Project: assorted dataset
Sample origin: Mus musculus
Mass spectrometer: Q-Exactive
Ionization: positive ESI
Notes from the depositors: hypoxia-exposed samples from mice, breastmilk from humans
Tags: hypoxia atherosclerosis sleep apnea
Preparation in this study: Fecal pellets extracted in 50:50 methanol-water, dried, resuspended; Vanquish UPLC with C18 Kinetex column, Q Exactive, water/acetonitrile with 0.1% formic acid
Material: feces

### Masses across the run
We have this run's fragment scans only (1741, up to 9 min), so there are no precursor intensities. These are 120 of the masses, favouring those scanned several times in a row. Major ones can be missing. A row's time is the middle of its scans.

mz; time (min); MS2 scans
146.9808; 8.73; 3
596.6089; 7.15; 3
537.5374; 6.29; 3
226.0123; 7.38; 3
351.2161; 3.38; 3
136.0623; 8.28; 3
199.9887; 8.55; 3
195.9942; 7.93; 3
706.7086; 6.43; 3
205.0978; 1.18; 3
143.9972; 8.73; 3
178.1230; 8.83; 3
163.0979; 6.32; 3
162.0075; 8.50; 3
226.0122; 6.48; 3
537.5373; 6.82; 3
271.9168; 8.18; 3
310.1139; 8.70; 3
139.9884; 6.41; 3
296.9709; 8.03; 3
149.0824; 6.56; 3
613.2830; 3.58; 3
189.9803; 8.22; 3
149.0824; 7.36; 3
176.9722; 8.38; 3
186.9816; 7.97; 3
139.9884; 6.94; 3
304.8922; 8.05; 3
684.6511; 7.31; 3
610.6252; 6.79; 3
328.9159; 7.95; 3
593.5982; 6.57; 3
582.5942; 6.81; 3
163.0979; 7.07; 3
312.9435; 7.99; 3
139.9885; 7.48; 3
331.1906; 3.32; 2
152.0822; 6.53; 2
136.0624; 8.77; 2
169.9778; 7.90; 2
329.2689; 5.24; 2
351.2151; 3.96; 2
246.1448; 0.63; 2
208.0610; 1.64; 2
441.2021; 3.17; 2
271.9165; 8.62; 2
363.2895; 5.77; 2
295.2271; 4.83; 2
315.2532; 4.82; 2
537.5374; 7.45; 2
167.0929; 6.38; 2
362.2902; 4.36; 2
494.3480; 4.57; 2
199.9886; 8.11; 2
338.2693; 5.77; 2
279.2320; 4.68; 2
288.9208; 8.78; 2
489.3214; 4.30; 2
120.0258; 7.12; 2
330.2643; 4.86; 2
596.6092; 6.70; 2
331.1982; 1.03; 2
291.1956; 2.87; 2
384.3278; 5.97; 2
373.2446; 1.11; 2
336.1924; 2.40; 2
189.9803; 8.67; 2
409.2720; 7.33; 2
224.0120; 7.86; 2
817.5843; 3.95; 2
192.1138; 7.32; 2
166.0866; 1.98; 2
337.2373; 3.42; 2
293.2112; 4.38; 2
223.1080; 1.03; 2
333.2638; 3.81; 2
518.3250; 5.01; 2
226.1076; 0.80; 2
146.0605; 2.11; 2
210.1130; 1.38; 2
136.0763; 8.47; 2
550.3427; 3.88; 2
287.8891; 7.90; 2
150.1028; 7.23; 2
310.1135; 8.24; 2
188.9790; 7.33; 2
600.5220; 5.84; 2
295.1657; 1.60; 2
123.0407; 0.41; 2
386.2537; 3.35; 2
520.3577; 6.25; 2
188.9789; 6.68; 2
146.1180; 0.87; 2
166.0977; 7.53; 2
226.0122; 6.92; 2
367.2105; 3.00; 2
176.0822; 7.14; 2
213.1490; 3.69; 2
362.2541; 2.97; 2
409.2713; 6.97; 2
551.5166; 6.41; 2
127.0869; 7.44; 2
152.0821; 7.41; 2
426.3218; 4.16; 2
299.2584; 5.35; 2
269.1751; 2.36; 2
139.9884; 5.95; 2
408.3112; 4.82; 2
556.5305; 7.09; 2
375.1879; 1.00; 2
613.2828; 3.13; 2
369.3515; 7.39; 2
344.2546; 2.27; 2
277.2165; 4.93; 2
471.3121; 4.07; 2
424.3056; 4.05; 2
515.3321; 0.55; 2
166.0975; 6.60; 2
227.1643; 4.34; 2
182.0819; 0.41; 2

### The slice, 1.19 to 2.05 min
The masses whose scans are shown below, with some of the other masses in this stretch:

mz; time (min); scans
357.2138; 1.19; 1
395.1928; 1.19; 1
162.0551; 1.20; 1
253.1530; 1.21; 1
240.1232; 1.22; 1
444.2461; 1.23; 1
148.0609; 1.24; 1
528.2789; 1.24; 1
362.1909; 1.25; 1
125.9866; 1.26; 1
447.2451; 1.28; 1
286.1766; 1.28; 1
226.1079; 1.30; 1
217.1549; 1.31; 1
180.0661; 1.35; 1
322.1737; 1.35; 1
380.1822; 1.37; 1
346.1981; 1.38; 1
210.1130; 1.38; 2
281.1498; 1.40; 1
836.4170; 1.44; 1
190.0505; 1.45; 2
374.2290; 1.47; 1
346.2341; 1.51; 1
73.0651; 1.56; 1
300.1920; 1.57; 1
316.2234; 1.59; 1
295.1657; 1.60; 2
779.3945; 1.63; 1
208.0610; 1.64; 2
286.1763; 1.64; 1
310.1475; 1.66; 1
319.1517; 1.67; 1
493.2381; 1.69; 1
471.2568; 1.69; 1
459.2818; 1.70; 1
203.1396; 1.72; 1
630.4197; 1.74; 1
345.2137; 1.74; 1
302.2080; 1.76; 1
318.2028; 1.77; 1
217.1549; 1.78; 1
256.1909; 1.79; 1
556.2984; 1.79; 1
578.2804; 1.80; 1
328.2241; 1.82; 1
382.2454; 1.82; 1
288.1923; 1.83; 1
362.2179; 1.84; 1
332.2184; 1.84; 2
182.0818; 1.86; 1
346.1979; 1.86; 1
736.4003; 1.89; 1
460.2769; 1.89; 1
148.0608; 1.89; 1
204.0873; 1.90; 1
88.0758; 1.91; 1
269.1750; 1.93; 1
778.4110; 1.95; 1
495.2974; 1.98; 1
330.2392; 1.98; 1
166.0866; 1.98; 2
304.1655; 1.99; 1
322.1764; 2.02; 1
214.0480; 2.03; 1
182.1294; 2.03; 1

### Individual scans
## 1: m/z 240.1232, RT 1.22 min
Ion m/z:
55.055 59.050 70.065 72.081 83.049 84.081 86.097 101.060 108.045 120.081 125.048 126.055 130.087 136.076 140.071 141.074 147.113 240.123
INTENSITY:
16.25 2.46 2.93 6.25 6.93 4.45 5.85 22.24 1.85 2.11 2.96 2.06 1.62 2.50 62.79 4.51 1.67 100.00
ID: Ion formula C12H18NO4+; adduct and structure open. Confidence 0.99.
Peaks: m/z 55.055 C4H7+ | m/z 70.065 C4H8N+ | m/z 72.081 C4H10N+ | m/z 83.049 C5H7O+ | m/z 84.081 C5H10N+ | m/z 86.097 C5H12N+ | m/z 101.060 C5H9O2+ | m/z 140.071 C7H10NO2+ | m/z 240.123 C12H18NO4+ (precursor)
Possible structures for C12H17NO4 [M+H]+ (probability): CCc1c(O)c(=O)ccn1CCCCC(=O)O (in silico) 0.17 | none of these 0.83

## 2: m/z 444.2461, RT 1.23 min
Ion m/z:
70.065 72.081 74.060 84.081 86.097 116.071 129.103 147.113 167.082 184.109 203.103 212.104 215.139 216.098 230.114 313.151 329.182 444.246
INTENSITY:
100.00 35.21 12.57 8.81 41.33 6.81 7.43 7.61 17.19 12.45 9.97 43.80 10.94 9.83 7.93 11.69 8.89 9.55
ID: C19H34N5O7+; most likely C19H33N5O7 as [M+H]+. No structure assigned. Confidence 0.99.
Peaks: m/z 70.065 C4H8N+ | m/z 72.081 C4H10N+ | m/z 74.060 C3H8NO+ | m/z 84.081 C5H10N+ | m/z 86.097 C5H12N+ | m/z 116.071 C5H10NO2+ | m/z 129.103 C6H13N2O+ | m/z 147.113 C6H15N2O2+ | m/z 167.082 C8H11N2O2+ | m/z 184.109 C8H14N3O2+ | m/z 203.103 C8H15N2O4+ | m/z 212.104 C9H14N3O3+ | m/z 215.139 C10H19N2O3+ | m/z 216.098 C8H14N3O4+ | m/z 230.114 C9H16N3O4+ | m/z 313.151 C13H21N4O5+ | m/z 329.182 C14H25N4O5+ | m/z 444.246 C19H34N5O7+ (precursor)

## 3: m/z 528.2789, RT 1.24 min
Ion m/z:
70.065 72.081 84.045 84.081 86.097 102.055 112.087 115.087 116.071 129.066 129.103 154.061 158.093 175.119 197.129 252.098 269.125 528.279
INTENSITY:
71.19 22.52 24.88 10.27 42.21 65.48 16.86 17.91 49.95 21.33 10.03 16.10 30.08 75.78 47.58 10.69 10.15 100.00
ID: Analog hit: Pyroglutamylisoleucylarginine | CCC(C)C(NC(=O)C1CCC(=O)N1)C(=O)NC(CCCN=C(N)N)C(=O)O | [M+H]+ | delta +129.0426 | +C5H7NO3. (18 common, 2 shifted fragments) Ion C22H38N7O8+, neutral C22H37N7O8. The link is tentative.
Peaks: m/z 70.065 C4H8N+ | m/z 72.081 C4H10N+ | m/z 84.045 C4H6NO+ | m/z 84.081 C5H10N+ | m/z 86.097 C5H12N+ | m/z 112.087 C5H10N3+ | m/z 115.087 C5H11N2O+ | m/z 116.071 C5H10NO2+ | m/z 129.066 C5H9N2O2+ | m/z 158.093 C6H12N3O2+ | m/z 175.119 C6H15N4O2+ | m/z 197.129 C10H17N2O2+ | m/z 528.279 C22H38N7O8+ (precursor)

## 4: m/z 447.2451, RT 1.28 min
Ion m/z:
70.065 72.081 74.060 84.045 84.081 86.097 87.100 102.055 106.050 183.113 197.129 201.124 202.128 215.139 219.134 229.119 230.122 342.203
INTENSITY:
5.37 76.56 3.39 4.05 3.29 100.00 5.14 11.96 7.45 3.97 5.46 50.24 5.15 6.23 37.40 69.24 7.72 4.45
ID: C19H35N4O8+; most likely C19H34N4O8 as [M+H]+. No structure assigned. Confidence 1.00. Class: Polypeptides.
Peaks: m/z 70.065 C4H8N+ | m/z 72.081 C4H10N+ | m/z 84.045 C4H6NO+ | m/z 86.097 C5H12N+ | m/z 102.055 C4H8NO2+ | m/z 106.050 C3H8NO3+ | m/z 197.129 C10H17N2O2+ | m/z 201.124 C9H17N2O3+ | m/z 215.139 C10H19N2O3+ | m/z 219.134 C9H19N2O4+ | m/z 229.119 C10H17N2O4+ | m/z 342.203 C16H28N3O5+
Possible structures for C19H34N4O8 [M+H]+ (probability): CCC(C)C(NC(=O)C(CCC(=O)O)NC(=O)C(N)C(C)C)C(=O)NC(CO)C(=O)O (in silico) 0.16 | none of these 0.84

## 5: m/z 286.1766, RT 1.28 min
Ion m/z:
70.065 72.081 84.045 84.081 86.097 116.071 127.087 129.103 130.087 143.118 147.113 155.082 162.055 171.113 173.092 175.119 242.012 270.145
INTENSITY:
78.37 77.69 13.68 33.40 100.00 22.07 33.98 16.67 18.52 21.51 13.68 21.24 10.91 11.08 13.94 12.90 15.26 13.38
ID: C13H24N3O4+; most likely C13H23N3O4 as [M+H]+. No structure assigned. Confidence 0.91.
Peaks: m/z 70.065 C4H8N+ | m/z 72.081 C4H10N+ | m/z 84.045 C4H6NO+ | m/z 84.081 C5H10N+ | m/z 86.097 C5H12N+ | m/z 116.071 C5H10NO2+ | m/z 127.087 C6H11N2O+ | m/z 129.103 C6H13N2O+ | m/z 130.087 C6H12NO2+ | m/z 143.118 C7H15N2O+ | m/z 147.113 C6H15N2O2+ | m/z 155.082 C7H11N2O2+ | m/z 171.113 C8H15N2O2+ | m/z 173.092 C7H13N2O3+ | m/z 270.145 C12H20N3O4+ loss of CH4
Possible structures for C13H23N3O4 [M+H]+ (probability): Gly-Pro-Ile, CCC(C)C(NC(=O)C1CCCN1C(=O)CN)C(=O)O 0.14 | Gly-Pro-Leu, CC(C)CC(NC(=O)C1CCCN1C(=O)CN)C(=O)O 0.10 | none of these 0.76

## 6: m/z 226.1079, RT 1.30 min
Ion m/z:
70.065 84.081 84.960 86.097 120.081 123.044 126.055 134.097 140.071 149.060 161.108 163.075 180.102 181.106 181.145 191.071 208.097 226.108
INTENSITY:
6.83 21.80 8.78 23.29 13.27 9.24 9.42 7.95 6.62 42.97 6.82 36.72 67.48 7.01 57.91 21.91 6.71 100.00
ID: Ion formula C11H16NO4+; adduct and structure open. Confidence 1.00.
Peaks: m/z 70.065 C4H8N+ | m/z 84.081 C5H10N+ | m/z 86.097 C5H12N+ | m/z 120.081 C8H10N+ | m/z 123.044 C7H7O2+ | m/z 126.055 C6H8NO2+ | m/z 134.097 C9H12N+ loss of C2H4O4 | m/z 140.071 C7H10NO2+ loss of C4H6O2 | m/z 149.060 C9H9O2+ loss of C2H7NO2 | m/z 163.075 C10H11O2+ loss of CH5NO2 | m/z 180.102 C10H14NO2+ loss of CH2O2 | m/z 191.071 C11H11O3+ loss of H2O + NH3 | m/z 208.097 C11H14NO3+ loss of H2O | m/z 226.108 C11H16NO4+ (precursor)

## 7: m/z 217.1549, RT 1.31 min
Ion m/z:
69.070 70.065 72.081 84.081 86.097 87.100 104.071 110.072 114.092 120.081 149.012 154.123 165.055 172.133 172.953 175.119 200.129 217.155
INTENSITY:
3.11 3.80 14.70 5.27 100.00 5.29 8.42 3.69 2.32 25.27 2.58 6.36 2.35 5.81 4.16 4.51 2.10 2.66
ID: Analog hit: H-Leu-Ile-OH | CCC(C)C(NC(=O)C(N)CC(C)C)C(=O)O | [M+H]+ | delta -28.0313 | -C2H4. (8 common, 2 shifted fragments) Likely C10H20N2O3, observed as [M+H]+. The link is tentative.
Peaks: m/z 69.070 C5H9+ | m/z 70.065 C4H8N+ | m/z 72.081 C4H10N+ | m/z 84.081 C5H10N+ | m/z 86.097 C5H12N+ | m/z 104.071 C4H10NO2+ | m/z 120.081 C8H10N+ | m/z 217.155 C10H21N2O3+ (precursor)

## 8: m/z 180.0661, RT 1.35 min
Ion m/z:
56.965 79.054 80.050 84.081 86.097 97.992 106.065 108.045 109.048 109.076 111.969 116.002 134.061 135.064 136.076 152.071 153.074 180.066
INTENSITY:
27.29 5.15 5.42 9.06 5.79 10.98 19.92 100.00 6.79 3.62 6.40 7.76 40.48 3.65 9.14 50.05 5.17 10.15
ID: Ion formula C9H10NO3+; adduct and structure open. Confidence 0.99.
Peaks: m/z 79.054 C6H7+ | m/z 80.050 C5H6N+ | m/z 106.065 C7H8N+ loss of C2H2O3 | m/z 108.045 C6H6NO+ loss of C3H4O2 | m/z 134.061 C8H8NO+ loss of CH2O2 | m/z 136.076 C8H10NO+ loss of CO2 | m/z 152.071 C8H10NO2+ loss of CO | m/z 180.066 C9H10NO3+ (precursor)
Possible structures (probability): 2-[2-formyl-5-(hydroxymethyl)pyrrol-1-yl]propanoic acid, CC(C(=O)O)n1c(C=O)ccc1CO as [M+H-H2O]+ (in silico) 0.12 | CC1C(=O)OCc2ccc(C=O)n21 as [M+H]+ 0.08 | none of these 0.80

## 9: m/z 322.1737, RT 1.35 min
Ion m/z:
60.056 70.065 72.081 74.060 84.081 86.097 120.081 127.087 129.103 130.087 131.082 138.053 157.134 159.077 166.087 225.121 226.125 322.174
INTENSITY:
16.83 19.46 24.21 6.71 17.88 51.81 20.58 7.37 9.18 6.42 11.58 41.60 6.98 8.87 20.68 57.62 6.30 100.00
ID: C14H25N3NaO4+; most likely C14H25N3O4 as [M+Na]+. No structure assigned. Confidence 0.96.
Peaks: m/z 70.065 C4H8N+ | m/z 72.081 C4H10N+ | m/z 74.060 C3H8NO+ | m/z 84.081 C5H10N+ | m/z 86.097 C5H12N+ | m/z 120.081 C8H10N+ | m/z 127.087 C6H11N2O+ | m/z 129.103 C6H13N2O+ | m/z 130.087 C6H12NO2+ | m/z 131.082 C5H11N2O2+ | m/z 138.053 C5H9NNaO2+ | m/z 157.134 C8H17N2O+ | m/z 159.077 C6H11N2O3+ | m/z 166.087 C9H12NO2+ | m/z 225.121 C9H18N2NaO3+ loss of C5H7NO | m/z 322.174 C14H25N3NaO4+ (precursor)

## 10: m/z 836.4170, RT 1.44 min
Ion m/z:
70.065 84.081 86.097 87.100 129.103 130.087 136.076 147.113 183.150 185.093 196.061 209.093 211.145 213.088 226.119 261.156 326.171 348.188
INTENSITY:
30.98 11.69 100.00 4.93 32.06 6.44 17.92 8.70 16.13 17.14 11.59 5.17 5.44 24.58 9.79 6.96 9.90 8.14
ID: Ion formula C37H58N9O13+; adduct and structure open. Confidence 0.92. Class: Polypeptides.
Peaks: m/z 70.065 C4H8N+ | m/z 84.081 C5H10N+ | m/z 86.097 C5H12N+ | m/z 129.103 C6H13N2O+ | m/z 130.087 C6H12NO2+ | m/z 136.076 C8H10NO+ | m/z 147.113 C6H15N2O2+ | m/z 183.150 C10H19N2O+ | m/z 185.093 C8H13N2O3+ | m/z 196.061 C9H10NO4+ | m/z 209.093 C10H13N2O3+ | m/z 211.145 C11H19N2O2+ | m/z 213.088 C9H13N2O4+ | m/z 226.119 C10H16N3O3+ | m/z 261.156 C10H21N4O4+ | m/z 326.171 C15H24N3O5+ | m/z 348.188 C13H26N5O6+

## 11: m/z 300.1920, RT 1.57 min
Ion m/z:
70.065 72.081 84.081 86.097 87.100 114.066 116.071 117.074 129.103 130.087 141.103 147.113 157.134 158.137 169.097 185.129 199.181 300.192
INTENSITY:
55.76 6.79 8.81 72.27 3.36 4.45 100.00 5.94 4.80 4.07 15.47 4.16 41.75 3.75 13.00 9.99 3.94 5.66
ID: Level 3: related to the [M+H]+ ion of Leucylproline, CC(C)CC(N)C(=O)N1CCCC1C(=O)O, with +C3H5NO (+71.0371 Da). (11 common, 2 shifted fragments) Formula C14H25N3O4, [M+H]+. The scaffold is a hypothesis.
Peaks: m/z 70.065 C4H8N+ | m/z 72.081 C4H10N+ | m/z 84.081 C5H10N+ | m/z 86.097 C5H12N+ | m/z 116.071 C5H10NO2+ | m/z 129.103 C6H13N2O+ | m/z 130.087 C6H12NO2+ | m/z 141.103 C7H13N2O+ | m/z 147.113 C6H15N2O2+ | m/z 157.134 C8H17N2O+ | m/z 300.192 C14H26N3O4+ (precursor)

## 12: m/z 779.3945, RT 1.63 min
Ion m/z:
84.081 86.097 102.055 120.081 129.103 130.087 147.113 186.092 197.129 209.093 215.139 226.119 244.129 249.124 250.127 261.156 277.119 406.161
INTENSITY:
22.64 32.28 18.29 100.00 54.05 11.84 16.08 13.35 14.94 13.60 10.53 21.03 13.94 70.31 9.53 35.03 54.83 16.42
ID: Ion formula C35H55N8O12+; adduct and structure open. Confidence 0.97.
Peaks: m/z 84.081 C5H10N+ | m/z 86.097 C5H12N+ | m/z 102.055 C4H8NO2+ | m/z 120.081 C8H10N+ | m/z 129.103 C6H13N2O+ | m/z 130.087 C6H12NO2+ | m/z 147.113 C6H15N2O2+ | m/z 186.092 C12H12NO+ | m/z 197.129 C10H17N2O2+ | m/z 209.093 C10H13N2O3+ | m/z 215.139 C10H19N2O3+ | m/z 226.119 C10H16N3O3+ | m/z 244.129 C10H18N3O4+ | m/z 249.124 C13H17N2O3+ | m/z 261.156 C10H21N4O4+ | m/z 277.119 C14H17N2O4+

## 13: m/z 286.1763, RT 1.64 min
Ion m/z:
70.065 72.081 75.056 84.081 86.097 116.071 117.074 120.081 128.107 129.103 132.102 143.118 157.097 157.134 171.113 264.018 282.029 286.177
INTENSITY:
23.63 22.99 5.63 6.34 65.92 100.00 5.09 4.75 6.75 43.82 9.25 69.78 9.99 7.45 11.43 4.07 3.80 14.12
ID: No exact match. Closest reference: Leucylproline, CC(C)CC(N)C(=O)N1CCCC1C(=O)O ([M+H]+ 229.1547), shifted by +57.0215 (+C2H3NO). 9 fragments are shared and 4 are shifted. So [M+H]+ of C13H23N3O4. Treat the relationship as a lead only.
Peaks: m/z 70.065 C4H8N+ | m/z 72.081 C4H10N+ | m/z 84.081 C5H10N+ | m/z 86.097 C5H12N+ | m/z 116.071 C5H10NO2+ | m/z 120.081 C8H10N+ | m/z 129.103 C6H13N2O+ | m/z 132.102 C6H14NO2+ | m/z 143.118 C7H15N2O+ | m/z 286.177 C13H24N3O4+ (precursor)

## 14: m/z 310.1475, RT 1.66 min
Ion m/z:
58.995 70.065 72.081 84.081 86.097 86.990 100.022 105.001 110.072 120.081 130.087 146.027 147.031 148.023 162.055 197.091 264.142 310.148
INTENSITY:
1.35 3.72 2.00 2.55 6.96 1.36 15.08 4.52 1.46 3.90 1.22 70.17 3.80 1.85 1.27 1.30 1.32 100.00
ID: Level 4: C16H23NO3S | [M+H]+.
Peaks: m/z 70.065 C4H8N+ | m/z 86.097 C5H12N+ | m/z 100.022 C4H6NS+ | m/z 105.001 C3H5O2S+ | m/z 120.081 C8H10N+ | m/z 146.027 C5H8NO2S+ | m/z 310.148 C16H24NO3S+ (precursor)

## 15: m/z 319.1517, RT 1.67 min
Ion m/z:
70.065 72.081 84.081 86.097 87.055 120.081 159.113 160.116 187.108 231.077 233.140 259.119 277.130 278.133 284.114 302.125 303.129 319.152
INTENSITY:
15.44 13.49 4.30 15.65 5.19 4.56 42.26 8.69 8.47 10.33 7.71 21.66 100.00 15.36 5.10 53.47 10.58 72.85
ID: Ion formula probably C14H19N6O3+. Confidence 0.77.
Peaks: m/z 70.065 C4H8N+ | m/z 72.081 C4H10N+ | m/z 84.081 C5H10N+ | m/z 86.097 C5H12N+ | m/z 87.055 C3H7N2O+ | m/z 120.081 C8H10N+ | m/z 159.113 C7H15N2O2+ | m/z 187.108 C8H15N2O3+ | m/z 231.077 C12H11N2O3+ loss of C2H8N4 | m/z 233.140 C12H17N4O+ loss of C2H2N2O2 | m/z 259.119 C13H15N4O2+ loss of CH4N2O | m/z 277.130 C13H17N4O3+ loss of CH2N2 | m/z 284.114 C14H14N5O2+ loss of H2O + NH3 | m/z 302.125 C14H16N5O3+ loss of NH3 | m/z 319.152 C14H19N6O3+ (precursor)

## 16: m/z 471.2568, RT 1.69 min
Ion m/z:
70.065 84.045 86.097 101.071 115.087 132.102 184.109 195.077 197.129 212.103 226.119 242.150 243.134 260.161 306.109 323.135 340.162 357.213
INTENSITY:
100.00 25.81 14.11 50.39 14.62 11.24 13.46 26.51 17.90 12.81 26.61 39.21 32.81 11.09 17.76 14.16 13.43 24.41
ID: C20H35N6O7+; most likely C20H34N6O7 as [M+H]+. No structure assigned. Confidence 1.00.
Peaks: m/z 70.065 C4H8N+ | m/z 84.045 C4H6NO+ | m/z 86.097 C5H12N+ | m/z 101.071 C4H9N2O+ | m/z 115.087 C5H11N2O+ | m/z 132.102 C6H14NO2+ | m/z 184.109 C8H14N3O2+ | m/z 195.077 C9H11N2O3+ | m/z 197.129 C10H17N2O2+ | m/z 212.103 C9H14N3O3+ | m/z 226.119 C10H16N3O3+ | m/z 242.150 C11H20N3O3+ | m/z 243.134 C11H19N2O4+ | m/z 260.161 C11H22N3O4+ | m/z 323.135 C14H19N4O5+ | m/z 340.162 C14H22N5O5+ | m/z 357.213 C16H29N4O5+
Possible structures for C20H34N6O7 [M+H]+ (probability): CC(C)CC(NC(=O)C(CCC(N)=O)NC(=O)C1CCCN1C(=O)C(N)CC(N)=O)C(=O)O (in silico) 0.09 | CCC(C)C(NC(=O)C(CCC(N)=O)NC(=O)C1CCCN1C(=O)C(N)CC(N)=O)C(=O)O (in silico) 0.04 | none of these 0.87

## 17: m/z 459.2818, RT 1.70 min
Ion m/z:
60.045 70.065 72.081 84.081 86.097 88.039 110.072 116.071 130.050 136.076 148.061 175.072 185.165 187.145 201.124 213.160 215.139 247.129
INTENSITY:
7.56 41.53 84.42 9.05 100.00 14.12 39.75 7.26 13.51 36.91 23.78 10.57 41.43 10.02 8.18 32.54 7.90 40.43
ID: C21H39N4O7+; most likely C21H38N4O7 as [M+H]+. No structure assigned. Confidence 0.95. Class: Polypeptides.
Peaks: m/z 60.045 C2H6NO+ | m/z 70.065 C4H8N+ | m/z 72.081 C4H10N+ | m/z 84.081 C5H10N+ | m/z 86.097 C5H12N+ | m/z 88.039 C3H6NO2+ | m/z 110.072 C5H8N3+ | m/z 116.071 C5H10NO2+ | m/z 130.050 C5H8NO3+ | m/z 136.076 C8H10NO+ | m/z 148.061 C5H10NO4+ | m/z 175.072 C6H11N2O4+ | m/z 185.165 C10H21N2O+ | m/z 187.145 C9H19N2O2+ | m/z 201.124 C9H17N2O3+ | m/z 213.160 C11H21N2O2+ | m/z 215.139 C10H19N2O3+ | m/z 247.129 C10H19N2O5+

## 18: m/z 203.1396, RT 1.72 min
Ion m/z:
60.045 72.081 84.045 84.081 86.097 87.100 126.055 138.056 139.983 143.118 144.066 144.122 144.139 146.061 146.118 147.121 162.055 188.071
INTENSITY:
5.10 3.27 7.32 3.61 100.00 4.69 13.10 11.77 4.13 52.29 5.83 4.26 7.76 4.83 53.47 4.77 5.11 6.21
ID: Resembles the [M+H]+ spectrum of Gly-Ile (CCC(C)C(NC(=O)CN)C(=O)O, m/z 189.1234); the precursor differs by +CH2. (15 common, 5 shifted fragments) So [M+H]+ of C9H18N2O3. Suggests one more CH2 (methylated form or homolog). Treat the relationship as a lead only.
Peaks: m/z 60.045 C2H6NO+ | m/z 72.081 C4H10N+ | m/z 84.045 C4H6NO+ | m/z 84.081 C5H10N+ | m/z 86.097 C5H12N+ | m/z 126.055 C6H8NO2+ | m/z 143.118 C7H15N2O+ loss of C2H4O2 | m/z 144.066 C6H10NO3+ loss of C3H9N | m/z 146.118 C7H16NO2+ loss of C2H3NO

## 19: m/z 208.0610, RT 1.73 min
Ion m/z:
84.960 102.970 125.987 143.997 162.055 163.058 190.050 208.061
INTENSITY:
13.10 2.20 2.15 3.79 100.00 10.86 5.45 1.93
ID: C10H10NO4+; most likely C10H9NO4 as [M+H]+. No structure assigned. Confidence 0.92.
Peaks: m/z 162.055 C9H8NO2+ loss of CH2O2 | m/z 190.050 C10H8NO3+ loss of H2O | m/z 208.061 C10H10NO4+ (precursor)

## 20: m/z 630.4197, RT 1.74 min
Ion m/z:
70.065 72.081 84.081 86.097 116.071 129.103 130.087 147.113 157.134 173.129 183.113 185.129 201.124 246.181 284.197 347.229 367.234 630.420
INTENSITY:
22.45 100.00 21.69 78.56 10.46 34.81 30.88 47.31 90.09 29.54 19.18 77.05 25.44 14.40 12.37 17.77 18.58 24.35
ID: C29H56N7O8+; most likely C29H55N7O8 as [M+H]+. No structure assigned. Confidence 0.94. Class: Polypeptides.
Peaks: m/z 70.065 C4H8N+ | m/z 72.081 C4H10N+ | m/z 84.081 C5H10N+ | m/z 86.097 C5H12N+ | m/z 116.071 C5H10NO2+ | m/z 129.103 C6H13N2O+ | m/z 130.087 C6H12NO2+ | m/z 147.113 C6H15N2O2+ | m/z 157.134 C8H17N2O+ | m/z 173.129 C8H17N2O2+ | m/z 183.113 C9H15N2O2+ | m/z 185.129 C9H17N2O2+ | m/z 201.124 C9H17N2O3+ | m/z 246.181 C11H24N3O3+ | m/z 284.197 C14H26N3O3+ | m/z 347.229 C15H31N4O5+ | m/z 630.420 C29H56N7O8+ (precursor)
Possible structures for C29H55N7O8 [M+H]+ (probability): CC(C)CC(NC(=O)C(C)N)C(=O)NC(C(=O)NC(C(=O)NC(C(=O)NC(CCCCN)C(=O)O)C(C)C)C(C)O)C(C)C (in silico) 0.11 | none of these 0.89

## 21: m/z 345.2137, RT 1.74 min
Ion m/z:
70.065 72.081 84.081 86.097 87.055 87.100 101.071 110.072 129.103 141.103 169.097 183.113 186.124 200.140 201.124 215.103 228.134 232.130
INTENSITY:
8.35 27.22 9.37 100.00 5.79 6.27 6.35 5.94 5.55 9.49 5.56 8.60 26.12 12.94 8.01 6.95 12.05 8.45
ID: C15H29N4O5+; most likely C15H28N4O5 as [M+H]+. No structure assigned. Confidence 0.97.
Peaks: m/z 70.065 C4H8N+ | m/z 72.081 C4H10N+ | m/z 84.081 C5H10N+ | m/z 86.097 C5H12N+ | m/z 87.055 C3H7N2O+ | m/z 101.071 C4H9N2O+ | m/z 110.072 C5H8N3+ | m/z 129.103 C6H13N2O+ | m/z 141.103 C7H13N2O+ | m/z 169.097 C8H13N2O2+ | m/z 183.113 C9H15N2O2+ | m/z 186.124 C8H16N3O2+ | m/z 200.140 C9H18N3O2+ | m/z 201.124 C9H17N2O3+ | m/z 215.103 C9H15N2O4+ | m/z 228.134 C10H18N3O3+ | m/z 232.130 C9H18N3O4+
Possible structures for C15H28N4O5 [M+H]+ (probability): Asn-Val-Ile, CCC(C)C(NC(=O)C(NC(=O)C(N)CC(N)=O)C(C)C)C(=O)O 0.16 | Asn-Val-Leu, CC(C)CC(NC(=O)C(NC(=O)C(N)CC(N)=O)C(C)C)C(=O)O 0.06 | none of these 0.78

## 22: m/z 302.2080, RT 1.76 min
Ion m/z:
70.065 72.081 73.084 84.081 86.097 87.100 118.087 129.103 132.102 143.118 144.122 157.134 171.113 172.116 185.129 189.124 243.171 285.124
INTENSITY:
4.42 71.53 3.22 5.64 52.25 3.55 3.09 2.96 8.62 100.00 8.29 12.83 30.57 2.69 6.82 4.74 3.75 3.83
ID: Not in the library, but it fragments like Gly-Ile (CCC(C)C(NC(=O)CN)C(=O)O) offset by +113.0841 = +C6H11NO. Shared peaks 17, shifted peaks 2. Ion C14H28N3O4+, neutral C14H27N3O4. The link is tentative.
Peaks: m/z 70.065 C4H8N+ | m/z 72.081 C4H10N+ | m/z 84.081 C5H10N+ | m/z 86.097 C5H12N+ | m/z 118.087 C5H12NO2+ | m/z 129.103 C6H13N2O+ | m/z 132.102 C6H14NO2+ | m/z 143.118 C7H15N2O+ | m/z 171.113 C8H15N2O2+ | m/z 189.124 C8H17N2O3+ | m/z 243.171 C12H23N2O3+ loss of C2H5NO

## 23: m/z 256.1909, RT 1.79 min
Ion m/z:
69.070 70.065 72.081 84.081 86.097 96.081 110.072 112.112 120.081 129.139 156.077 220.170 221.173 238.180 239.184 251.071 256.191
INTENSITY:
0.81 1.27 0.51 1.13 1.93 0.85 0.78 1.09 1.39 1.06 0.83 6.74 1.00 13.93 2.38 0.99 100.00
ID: C14H26NO3+; most likely C14H25NO3 as [M+H]+. No structure assigned. Confidence 0.88.
Peaks: m/z 69.070 C5H9+ | m/z 70.065 C4H8N+ | m/z 84.081 C5H10N+ | m/z 86.097 C5H12N+ | m/z 96.081 C6H10N+ | m/z 112.112 C7H14N+ | m/z 120.081 C8H10N+ | m/z 220.170 C14H22NO+ loss of 2 H2O | m/z 238.180 C14H24NO2+ loss of H2O | m/z 256.191 C14H26NO3+ (precursor)

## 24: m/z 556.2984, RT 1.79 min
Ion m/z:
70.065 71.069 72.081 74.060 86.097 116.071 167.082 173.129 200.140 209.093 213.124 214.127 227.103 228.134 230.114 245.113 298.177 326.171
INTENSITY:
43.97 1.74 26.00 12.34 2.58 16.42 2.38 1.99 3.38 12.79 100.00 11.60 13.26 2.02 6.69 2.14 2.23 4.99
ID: C25H42N5O9+; most likely C25H41N5O9 as [M+H]+. No structure assigned. Confidence 0.99. Class: Polypeptides.
Peaks: m/z 70.065 C4H8N+ | m/z 72.081 C4H10N+ | m/z 74.060 C3H8NO+ | m/z 116.071 C5H10NO2+ | m/z 209.093 C10H13N2O3+ | m/z 213.124 C10H17N2O3+ | m/z 227.103 C10H15N2O4+ | m/z 230.114 C9H16N3O4+ | m/z 326.171 C15H24N3O5+
Possible structures for C25H41N5O9 [M+H]+ (probability): CC(=O)NC(C(=O)NC(C(=O)NC(C(=O)N1CCCC1C(=O)N1CCCC1C(=O)O)C(C)C)C(C)O)C(C)O (in silico) 0.20 | none of these 0.80

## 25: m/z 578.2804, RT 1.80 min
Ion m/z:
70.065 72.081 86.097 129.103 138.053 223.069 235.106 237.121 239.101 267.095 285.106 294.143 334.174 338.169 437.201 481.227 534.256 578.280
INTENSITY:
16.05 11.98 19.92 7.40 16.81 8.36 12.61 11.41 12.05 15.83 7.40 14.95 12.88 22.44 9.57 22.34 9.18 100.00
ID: Appears at about the same time as scan 24, and together they fit one molecule, C25H41N5O9, as [M+H]+ there and [M+Na]+ here. So this ion is probably C25H41N5NaO9+.
Peaks: m/z 70.065 C4H8N+ | m/z 72.081 C4H10N+ | m/z 86.097 C5H12N+ | m/z 129.103 C6H13N2O+ | m/z 138.053 C5H9NNaO2+ | m/z 223.069 C8H12N2NaO4+ | m/z 235.106 C10H16N2NaO3+ | m/z 237.121 C10H18N2NaO3+ | m/z 239.101 C9H16N2NaO4+ | m/z 267.095 C10H16N2NaO5+ | m/z 285.106 C10H18N2NaO6+ | m/z 294.143 C12H21N3NaO4+ | m/z 334.174 C15H25N3NaO4+ | m/z 437.201 C18H30N4NaO7+ | m/z 481.227 C20H34N4NaO8+ loss of C5H7NO | m/z 578.280 C25H41N5NaO9+ (precursor)

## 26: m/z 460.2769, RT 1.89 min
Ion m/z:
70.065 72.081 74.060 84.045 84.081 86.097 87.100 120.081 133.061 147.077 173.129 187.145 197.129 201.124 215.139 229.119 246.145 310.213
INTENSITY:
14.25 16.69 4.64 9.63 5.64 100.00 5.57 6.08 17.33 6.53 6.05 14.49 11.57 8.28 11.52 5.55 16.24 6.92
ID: C20H38N5O7+; most likely C20H37N5O7 as [M+H]+. No structure assigned. Confidence 0.99.
Peaks: m/z 70.065 C4H8N+ | m/z 72.081 C4H10N+ | m/z 74.060 C3H8NO+ | m/z 84.045 C4H6NO+ | m/z 84.081 C5H10N+ | m/z 86.097 C5H12N+ | m/z 120.081 C8H10N+ | m/z 133.061 C4H9N2O3+ | m/z 147.077 C5H11N2O3+ | m/z 173.129 C8H17N2O2+ | m/z 187.145 C9H19N2O2+ | m/z 197.129 C10H17N2O2+ | m/z 201.124 C9H17N2O3+ | m/z 215.139 C10H19N2O3+ | m/z 229.119 C10H17N2O4+ | m/z 246.145 C10H20N3O4+ | m/z 310.213 C16H28N3O3+

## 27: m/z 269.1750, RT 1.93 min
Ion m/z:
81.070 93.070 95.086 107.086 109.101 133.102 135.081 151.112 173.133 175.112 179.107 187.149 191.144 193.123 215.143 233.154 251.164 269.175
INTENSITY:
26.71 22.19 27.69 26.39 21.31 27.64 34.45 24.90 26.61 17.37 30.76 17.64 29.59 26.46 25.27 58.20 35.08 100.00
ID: C15H25O4+; most likely C15H24O4 as [M+H]+. No structure assigned. Confidence 0.89.
Peaks: m/z 81.070 C6H9+ | m/z 93.070 C7H9+ | m/z 95.086 C7H11+ | m/z 107.086 C8H11+ | m/z 109.101 C8H13+ | m/z 133.102 C10H13+ | m/z 135.081 C9H11O+ | m/z 151.112 C10H15O+ | m/z 173.133 C13H17+ | m/z 175.112 C12H15O+ | m/z 179.107 C11H15O2+ loss of C4H10O2 | m/z 187.149 C14H19+ | m/z 191.144 C13H19O+ loss of C2H6O3 | m/z 193.123 C12H17O2+ loss of C3H8O2 | m/z 215.143 C15H19O+ loss of 3 H2O | m/z 233.154 C15H21O2+ loss of 2 H2O | m/z 251.164 C15H23O3+ loss of H2O | m/z 269.175 C15H25O4+ (precursor)
Possible structures for C15H24O4 [M+H]+ (probability): Deoxydihydro-artemisinin, CC1CCC2C(C)C(O)OC3OC4(C)CCC1C32O4 0.10 | CC1CCC2C(C)COC3OC4(C)CCC1C32OO4 0.03 | none of these 0.87

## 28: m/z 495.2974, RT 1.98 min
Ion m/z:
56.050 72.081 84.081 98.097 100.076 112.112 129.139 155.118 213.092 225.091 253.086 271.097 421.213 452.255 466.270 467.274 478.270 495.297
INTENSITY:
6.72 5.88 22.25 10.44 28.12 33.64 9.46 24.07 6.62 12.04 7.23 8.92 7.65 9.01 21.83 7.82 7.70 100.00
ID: C28H39N4O4+; most likely C28H38N4O4 as [M+H]+. No structure assigned. Confidence 0.95. Class: Macrolactams.
Peaks: m/z 56.050 C3H6N+ | m/z 72.081 C4H10N+ | m/z 84.081 C5H10N+ | m/z 98.097 C6H12N+ | m/z 100.076 C5H10NO+ | m/z 112.112 C7H14N+ | m/z 129.139 C7H17N2+ | m/z 155.118 C8H15N2O+ | m/z 213.092 C14H13O2+ | m/z 225.091 C15H13O2+ | m/z 253.086 C16H13O3+ | m/z 271.097 C16H15O4+ | m/z 421.213 C25H29N2O4+ loss of C3H10N2 | m/z 452.255 C26H34N3O4+ loss of C2H5N | m/z 466.270 C27H36N3O4+ loss of CH3N | m/z 478.270 C28H36N3O4+ loss of NH3 | m/z 495.297 C28H39N4O4+ (precursor)
Possible structures for C28H38N4O4 [M+H]+ (probability): O=C1CC2NCCCNCCCCN(CCCN1)C(=O)CCc1ccc(O)c(c1)Oc1ccc2cc1 (in silico) 0.17 | O=C1CC2NCCCNCCCCN(CCCN1)C(=O)C(Cc1ccc(O)cc1)c1cc2ccc1O (in silico) 0.03 | none of these 0.80

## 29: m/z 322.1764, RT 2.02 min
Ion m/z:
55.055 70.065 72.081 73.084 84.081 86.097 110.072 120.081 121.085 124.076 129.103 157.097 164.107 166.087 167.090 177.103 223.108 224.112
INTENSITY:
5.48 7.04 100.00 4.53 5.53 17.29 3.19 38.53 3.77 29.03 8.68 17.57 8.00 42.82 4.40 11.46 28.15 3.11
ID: C16H24N3O4+; most likely C16H23N3O4 as [M+H]+. No structure assigned. Confidence 0.99.
Peaks: m/z 55.055 C4H7+ | m/z 70.065 C4H8N+ | m/z 72.081 C4H10N+ | m/z 84.081 C5H10N+ | m/z 86.097 C5H12N+ | m/z 120.081 C8H10N+ | m/z 124.076 C7H10NO+ | m/z 129.103 C6H13N2O+ | m/z 157.097 C7H13N2O2+ | m/z 164.107 C10H14NO+ | m/z 166.087 C9H12NO2+ | m/z 177.103 C10H13N2O+ | m/z 223.108 C11H15N2O3+ loss of C5H9NO
Possible structures for C16H23N3O4 [M+H]+ (probability): Val-Gly-Phe, CC(C)C(N)C(=O)NCC(=O)NC(Cc1ccccc1)C(=O)O 0.48 | none of these 0.52

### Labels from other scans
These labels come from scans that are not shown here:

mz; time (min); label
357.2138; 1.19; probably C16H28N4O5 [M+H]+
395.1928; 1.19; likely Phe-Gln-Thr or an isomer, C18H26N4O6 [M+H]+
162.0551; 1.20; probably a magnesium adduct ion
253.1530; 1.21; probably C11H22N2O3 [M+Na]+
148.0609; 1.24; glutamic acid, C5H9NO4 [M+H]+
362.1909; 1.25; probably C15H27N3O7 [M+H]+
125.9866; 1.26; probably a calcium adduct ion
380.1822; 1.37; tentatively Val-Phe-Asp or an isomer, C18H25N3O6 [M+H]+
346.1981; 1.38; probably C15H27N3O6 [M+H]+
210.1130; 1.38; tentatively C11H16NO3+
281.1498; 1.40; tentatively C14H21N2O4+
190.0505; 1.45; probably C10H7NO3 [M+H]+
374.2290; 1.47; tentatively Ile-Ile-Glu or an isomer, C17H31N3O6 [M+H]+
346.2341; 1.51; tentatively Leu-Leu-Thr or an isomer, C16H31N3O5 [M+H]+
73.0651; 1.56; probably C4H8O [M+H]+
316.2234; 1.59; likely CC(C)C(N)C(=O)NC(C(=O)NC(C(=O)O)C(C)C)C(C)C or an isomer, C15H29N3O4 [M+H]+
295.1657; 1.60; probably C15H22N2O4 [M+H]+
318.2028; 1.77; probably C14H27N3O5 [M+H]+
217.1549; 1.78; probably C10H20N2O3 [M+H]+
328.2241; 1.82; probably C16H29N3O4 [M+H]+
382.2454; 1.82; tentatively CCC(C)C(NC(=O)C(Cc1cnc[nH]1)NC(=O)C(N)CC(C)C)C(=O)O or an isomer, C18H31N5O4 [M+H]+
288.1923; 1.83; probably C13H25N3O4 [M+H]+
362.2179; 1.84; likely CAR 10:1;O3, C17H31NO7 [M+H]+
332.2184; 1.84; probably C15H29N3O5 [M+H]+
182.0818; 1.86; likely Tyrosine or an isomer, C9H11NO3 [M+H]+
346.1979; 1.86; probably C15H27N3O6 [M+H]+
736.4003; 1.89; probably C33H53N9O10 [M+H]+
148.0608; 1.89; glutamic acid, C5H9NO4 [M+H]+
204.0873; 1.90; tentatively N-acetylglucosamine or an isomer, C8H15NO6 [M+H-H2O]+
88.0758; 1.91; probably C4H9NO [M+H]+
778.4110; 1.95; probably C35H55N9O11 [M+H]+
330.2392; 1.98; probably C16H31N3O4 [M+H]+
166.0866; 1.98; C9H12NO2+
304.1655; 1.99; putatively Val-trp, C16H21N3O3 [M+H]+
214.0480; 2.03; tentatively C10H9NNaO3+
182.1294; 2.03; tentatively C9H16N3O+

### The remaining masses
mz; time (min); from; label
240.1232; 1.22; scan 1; C12H18NO4+
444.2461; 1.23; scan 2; probably C19H33N5O7 [M+H]+
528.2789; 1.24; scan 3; probably C22H37N7O8 [M+H]+
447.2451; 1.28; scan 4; probably C19H34N4O8 [M+H]+
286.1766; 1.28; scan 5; probably C13H23N3O4 [M+H]+
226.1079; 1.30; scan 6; C11H16NO4+
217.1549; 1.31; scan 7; probably C10H20N2O3 [M+H]+
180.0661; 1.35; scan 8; C9H10NO3+
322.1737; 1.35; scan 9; probably C14H25N3O4 [M+Na]+
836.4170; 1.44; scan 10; C37H58N9O13+
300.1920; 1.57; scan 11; probably C14H25N3O4 [M+H]+
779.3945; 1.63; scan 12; C35H55N8O12+
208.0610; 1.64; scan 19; probably C10H9NO4 [M+H]+
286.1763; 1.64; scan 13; probably C13H23N3O4 [M+H]+
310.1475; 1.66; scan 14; probably C16H23NO3S [M+H]+
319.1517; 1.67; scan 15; tentatively C14H19N6O3+
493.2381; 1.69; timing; probably [M+Na]+ of the molecule that gives 471.2568 (C20H34N6O7)
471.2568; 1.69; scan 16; probably C20H34N6O7 [M+H]+
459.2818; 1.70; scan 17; probably C21H38N4O7 [M+H]+
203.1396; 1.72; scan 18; probably C9H18N2O3 [M+H]+
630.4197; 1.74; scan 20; probably C29H55N7O8 [M+H]+
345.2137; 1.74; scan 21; probably C15H28N4O5 [M+H]+
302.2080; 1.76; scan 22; C14H28N3O4+
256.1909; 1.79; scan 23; probably C14H25NO3 [M+H]+
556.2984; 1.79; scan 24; probably C25H41N5O9 [M+H]+
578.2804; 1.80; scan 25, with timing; probably [M+Na]+ of the molecule that gives 556.2984 (C25H41N5O9)
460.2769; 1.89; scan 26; probably C20H37N5O7 [M+H]+
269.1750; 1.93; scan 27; probably C15H24O4 [M+H]+
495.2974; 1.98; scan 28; probably C28H38N4O4 [M+H]+
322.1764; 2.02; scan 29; probably C16H23N3O4 [M+H]+

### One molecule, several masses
- At 1.69 min, 2 masses probably come from one molecule, C20H34N6O7: 471.2568 [M+H]+ and 493.2381 [M+Na]+.
- At 1.79 min, 2 masses probably come from one molecule, C25H41N5O9: 556.2984 [M+H]+ and 578.2804 [M+Na]+.